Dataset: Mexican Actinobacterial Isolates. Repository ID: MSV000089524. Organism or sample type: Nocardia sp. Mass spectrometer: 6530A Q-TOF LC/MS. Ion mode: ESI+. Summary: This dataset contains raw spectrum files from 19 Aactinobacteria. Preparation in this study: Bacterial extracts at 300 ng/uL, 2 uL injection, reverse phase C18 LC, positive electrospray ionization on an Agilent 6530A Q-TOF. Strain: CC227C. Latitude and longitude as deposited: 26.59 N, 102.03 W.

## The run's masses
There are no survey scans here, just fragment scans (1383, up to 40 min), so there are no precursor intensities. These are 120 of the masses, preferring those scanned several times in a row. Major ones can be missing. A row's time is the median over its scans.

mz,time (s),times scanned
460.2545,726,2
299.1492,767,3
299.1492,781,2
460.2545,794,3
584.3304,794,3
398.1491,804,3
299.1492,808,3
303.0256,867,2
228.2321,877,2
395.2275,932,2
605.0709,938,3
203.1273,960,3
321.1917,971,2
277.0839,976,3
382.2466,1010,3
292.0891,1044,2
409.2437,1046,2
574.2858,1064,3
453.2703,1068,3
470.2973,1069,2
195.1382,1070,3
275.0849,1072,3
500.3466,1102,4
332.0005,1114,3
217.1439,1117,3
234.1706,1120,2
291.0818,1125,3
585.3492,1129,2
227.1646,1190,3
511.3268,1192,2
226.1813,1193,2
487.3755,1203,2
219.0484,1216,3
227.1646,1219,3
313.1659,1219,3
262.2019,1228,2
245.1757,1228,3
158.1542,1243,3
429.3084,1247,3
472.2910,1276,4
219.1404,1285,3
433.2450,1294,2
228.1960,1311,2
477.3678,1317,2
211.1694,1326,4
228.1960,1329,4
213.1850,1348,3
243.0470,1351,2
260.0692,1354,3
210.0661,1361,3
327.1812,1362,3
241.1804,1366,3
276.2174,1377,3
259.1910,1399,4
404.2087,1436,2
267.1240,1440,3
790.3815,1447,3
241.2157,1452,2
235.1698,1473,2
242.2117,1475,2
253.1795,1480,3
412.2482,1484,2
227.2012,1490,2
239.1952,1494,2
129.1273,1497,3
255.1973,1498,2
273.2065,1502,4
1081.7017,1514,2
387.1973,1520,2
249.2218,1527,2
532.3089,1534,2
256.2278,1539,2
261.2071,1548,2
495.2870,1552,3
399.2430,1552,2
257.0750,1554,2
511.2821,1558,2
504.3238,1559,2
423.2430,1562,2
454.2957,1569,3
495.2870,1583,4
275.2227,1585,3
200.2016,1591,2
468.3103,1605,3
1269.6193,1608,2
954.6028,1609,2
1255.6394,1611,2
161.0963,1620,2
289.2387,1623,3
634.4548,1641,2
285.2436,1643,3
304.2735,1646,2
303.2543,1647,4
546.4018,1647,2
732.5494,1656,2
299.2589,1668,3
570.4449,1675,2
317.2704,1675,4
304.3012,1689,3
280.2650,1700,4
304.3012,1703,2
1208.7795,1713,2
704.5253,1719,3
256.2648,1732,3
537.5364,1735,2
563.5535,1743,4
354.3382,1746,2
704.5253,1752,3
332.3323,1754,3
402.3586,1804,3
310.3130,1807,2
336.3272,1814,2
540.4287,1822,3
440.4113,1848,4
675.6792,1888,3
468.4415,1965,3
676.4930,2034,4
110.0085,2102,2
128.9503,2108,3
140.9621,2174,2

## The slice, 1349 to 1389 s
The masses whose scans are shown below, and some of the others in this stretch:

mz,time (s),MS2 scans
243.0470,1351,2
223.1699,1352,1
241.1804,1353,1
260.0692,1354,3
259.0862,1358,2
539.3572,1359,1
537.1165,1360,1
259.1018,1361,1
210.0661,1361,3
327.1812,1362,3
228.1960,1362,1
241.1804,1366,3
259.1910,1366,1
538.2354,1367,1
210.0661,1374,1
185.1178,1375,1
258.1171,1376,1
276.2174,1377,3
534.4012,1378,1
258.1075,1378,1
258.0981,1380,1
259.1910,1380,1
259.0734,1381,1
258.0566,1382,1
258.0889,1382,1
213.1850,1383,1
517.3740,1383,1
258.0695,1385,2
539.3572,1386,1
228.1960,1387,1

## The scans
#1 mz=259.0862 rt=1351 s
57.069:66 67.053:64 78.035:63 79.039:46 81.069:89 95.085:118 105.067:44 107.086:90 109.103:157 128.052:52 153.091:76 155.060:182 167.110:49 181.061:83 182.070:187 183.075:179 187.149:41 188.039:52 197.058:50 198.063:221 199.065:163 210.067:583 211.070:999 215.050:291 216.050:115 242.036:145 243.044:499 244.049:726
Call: Neutral losses: C2H4O2 to 199.065. By mass alone: 107.086 C8H11+, 57.069 C4H9+. No confident formula. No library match.

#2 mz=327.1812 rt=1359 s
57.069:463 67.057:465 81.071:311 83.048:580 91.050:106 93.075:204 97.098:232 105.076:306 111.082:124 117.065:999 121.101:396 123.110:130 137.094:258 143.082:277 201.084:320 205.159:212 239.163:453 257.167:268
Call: By mass alone: 81.071 C6H9+, 57.069 C4H9+. No confident formula. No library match.

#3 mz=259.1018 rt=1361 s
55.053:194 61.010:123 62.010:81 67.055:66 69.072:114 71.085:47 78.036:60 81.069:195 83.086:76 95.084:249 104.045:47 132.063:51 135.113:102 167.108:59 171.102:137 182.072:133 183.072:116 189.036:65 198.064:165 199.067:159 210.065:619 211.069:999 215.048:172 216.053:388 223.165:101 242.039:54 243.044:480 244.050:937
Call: By mass alone: 83.086 C6H11+, 67.055 C5H7+, 55.053 C4H7+. No confident formula. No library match.

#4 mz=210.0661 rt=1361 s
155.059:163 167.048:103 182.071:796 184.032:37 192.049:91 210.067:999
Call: Likely formula C12H7N3O ([M+H]+, ion C12H8N3O+).
Fragment ions: m/z 155.059 C10H7N2+; m/z 182.071 C11H8N3+; m/z 210.067 C12H8N3O+ precursor

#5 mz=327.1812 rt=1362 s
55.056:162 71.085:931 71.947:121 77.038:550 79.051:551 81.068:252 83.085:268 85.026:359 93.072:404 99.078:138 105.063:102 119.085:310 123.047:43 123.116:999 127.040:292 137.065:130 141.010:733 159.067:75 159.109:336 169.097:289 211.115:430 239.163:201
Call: By mass alone: 83.085 C6H11+, 71.085 C5H11+, 55.056 C4H7+. No confident formula. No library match.

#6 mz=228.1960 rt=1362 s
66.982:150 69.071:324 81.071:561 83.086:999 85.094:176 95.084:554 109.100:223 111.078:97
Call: Composition C13H26NO2+; not identified further.
Fragment ions: m/z 69.071 C5H9+; m/z 81.071 C6H9+; m/z 83.086 C6H11+; m/z 95.084 C7H11+; m/z 109.100 C8H13+; m/z 111.078 C7H11O+

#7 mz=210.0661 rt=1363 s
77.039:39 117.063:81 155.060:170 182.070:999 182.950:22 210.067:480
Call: Best ion formula, uncertain: C12H8N3O+.
Fragment ions: m/z 155.060 C10H7N2+; m/z 182.070 C11H8N3+; m/z 210.067 C12H8N3O+ precursor

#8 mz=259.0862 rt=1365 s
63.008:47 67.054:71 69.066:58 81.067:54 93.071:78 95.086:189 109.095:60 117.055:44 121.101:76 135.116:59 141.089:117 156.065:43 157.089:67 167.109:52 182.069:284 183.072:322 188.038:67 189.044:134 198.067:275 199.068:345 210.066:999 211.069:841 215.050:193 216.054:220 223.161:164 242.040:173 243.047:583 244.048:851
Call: By mass alone: 95.086 C7H11+, 93.071 C7H9+. No confident formula. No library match.

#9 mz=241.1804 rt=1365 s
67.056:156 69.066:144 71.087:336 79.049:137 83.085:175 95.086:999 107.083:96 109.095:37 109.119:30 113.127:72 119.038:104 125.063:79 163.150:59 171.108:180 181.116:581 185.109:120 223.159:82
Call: Composition C14H25O3+; not identified further. A better scan would help confirm this.
Fragment ions: m/z 67.056 C5H7+; m/z 71.087 C5H11+; m/z 83.085 C6H11+; m/z 95.086 C7H11+; m/z 163.150 C12H19+

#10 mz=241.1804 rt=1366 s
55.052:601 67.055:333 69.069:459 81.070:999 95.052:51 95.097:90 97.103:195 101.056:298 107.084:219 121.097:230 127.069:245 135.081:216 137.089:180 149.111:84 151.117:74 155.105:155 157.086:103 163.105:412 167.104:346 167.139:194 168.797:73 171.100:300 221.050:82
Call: Composition C14H25O3+; not identified further.
Fragment ions: m/z 67.055 C5H7+; m/z 69.069 C5H9+; m/z 81.070 C6H9+; m/z 97.103 C7H13+; m/z 107.084 C8H11+; m/z 155.105 C9H15O2+; m/z 157.086 C8H13O3+; m/z 171.100 C9H15O3+

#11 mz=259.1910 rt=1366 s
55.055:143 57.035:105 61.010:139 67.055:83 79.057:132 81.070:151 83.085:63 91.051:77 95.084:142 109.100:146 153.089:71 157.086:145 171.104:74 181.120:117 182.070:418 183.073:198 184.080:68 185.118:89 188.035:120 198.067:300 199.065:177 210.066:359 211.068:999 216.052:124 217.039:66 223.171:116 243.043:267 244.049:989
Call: Best ion formula, uncertain: C14H27O4+.

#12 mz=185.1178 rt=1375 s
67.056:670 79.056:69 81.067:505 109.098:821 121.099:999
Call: Likely formula C10H16O3 ([M+H]+, ion C10H17O3+). Much of the strong signal is not assigned to this ion.

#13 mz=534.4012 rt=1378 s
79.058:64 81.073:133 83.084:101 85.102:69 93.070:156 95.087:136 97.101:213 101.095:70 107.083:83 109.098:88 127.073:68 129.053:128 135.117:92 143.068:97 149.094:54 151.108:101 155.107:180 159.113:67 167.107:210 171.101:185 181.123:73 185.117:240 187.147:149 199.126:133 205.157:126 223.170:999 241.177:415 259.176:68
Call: By mass alone: 97.101 C7H13+, 85.102 C6H13+, 83.084 C6H11+. No confident formula. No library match.

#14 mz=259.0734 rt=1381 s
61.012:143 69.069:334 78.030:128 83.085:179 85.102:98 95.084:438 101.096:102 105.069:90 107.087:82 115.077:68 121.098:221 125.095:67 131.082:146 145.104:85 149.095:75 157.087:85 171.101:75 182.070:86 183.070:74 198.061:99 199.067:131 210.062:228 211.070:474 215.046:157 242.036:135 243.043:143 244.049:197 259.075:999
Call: Best ion formula, uncertain: C13H12N3OS+. What was isolated is the M+1 isotope of that ion.

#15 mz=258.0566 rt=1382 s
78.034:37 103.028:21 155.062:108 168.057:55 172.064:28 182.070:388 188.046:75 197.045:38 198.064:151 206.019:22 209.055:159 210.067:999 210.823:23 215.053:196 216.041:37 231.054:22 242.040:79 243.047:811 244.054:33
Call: Best ion formula, uncertain: C12H13NNaO2S+. This ion alone may not settle the call.

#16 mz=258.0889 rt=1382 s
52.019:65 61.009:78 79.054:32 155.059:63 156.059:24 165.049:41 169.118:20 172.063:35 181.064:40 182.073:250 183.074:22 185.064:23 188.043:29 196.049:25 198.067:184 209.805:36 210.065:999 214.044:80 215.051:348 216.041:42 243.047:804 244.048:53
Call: Likely calcium adduct ion: CaC12H19O2Na+.

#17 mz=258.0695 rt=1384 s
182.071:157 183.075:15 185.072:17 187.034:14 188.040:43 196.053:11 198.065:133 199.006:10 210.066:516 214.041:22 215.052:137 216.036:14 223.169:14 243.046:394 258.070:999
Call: Likely formula C13H11N3OS ([M+H]+, ion C13H12N3OS+).
Fragment ions: m/z 182.071 C11H8N3+; m/z 198.065 C11H8N3O+; m/z 210.066 C12H8N3O+; m/z 214.041 C11H8N3S+; m/z 258.070 C13H12N3OS+ precursor

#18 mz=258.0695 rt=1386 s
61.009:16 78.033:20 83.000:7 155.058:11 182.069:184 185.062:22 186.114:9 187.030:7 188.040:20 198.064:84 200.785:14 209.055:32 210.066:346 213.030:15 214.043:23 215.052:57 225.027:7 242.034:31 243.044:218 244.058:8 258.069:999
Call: Likely formula C13H11N3OS ([M+H]+, ion C13H12N3OS+).
Fragment ions: m/z 78.033 C5H4N+; m/z 182.069 C11H8N3+; m/z 198.064 C11H8N3O+; m/z 210.066 C12H8N3O+; m/z 214.043 C11H8N3S+; m/z 258.069 C13H12N3OS+ precursor

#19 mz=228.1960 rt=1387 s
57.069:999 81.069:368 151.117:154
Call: Composition C13H26NO2+; not identified further.
Fragment ions: m/z 57.069 C4H9+; m/z 81.069 C6H9+

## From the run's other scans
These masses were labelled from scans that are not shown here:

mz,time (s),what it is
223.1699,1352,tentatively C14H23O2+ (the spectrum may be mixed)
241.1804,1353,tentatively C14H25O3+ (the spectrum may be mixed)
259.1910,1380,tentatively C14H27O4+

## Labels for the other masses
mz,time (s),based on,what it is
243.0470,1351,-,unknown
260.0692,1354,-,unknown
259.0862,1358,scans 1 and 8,unknown
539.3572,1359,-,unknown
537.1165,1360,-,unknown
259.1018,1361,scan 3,unknown
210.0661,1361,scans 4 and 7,probably C12H7N3O [M+H]+
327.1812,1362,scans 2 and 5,unknown
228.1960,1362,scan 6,C13H26NO2+
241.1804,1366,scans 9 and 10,probably C14H25O3+
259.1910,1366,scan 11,tentatively C14H27O4+
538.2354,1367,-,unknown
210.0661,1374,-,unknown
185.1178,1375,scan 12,probably C10H16O3 [M+H]+ (the spectrum may be mixed)
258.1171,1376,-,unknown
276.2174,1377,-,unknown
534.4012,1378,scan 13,unknown
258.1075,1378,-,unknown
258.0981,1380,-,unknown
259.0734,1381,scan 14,perhaps an isotope peak of C13H12N3OS+
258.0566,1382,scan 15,tentatively C12H13NNaO2S+
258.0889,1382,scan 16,probably a calcium adduct ion
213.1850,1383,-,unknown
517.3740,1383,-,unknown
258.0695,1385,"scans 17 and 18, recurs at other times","probably C13H11N3OS [M+H]+ (perhaps background, or a peak's tail)"
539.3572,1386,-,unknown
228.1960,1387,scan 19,C13H26NO2+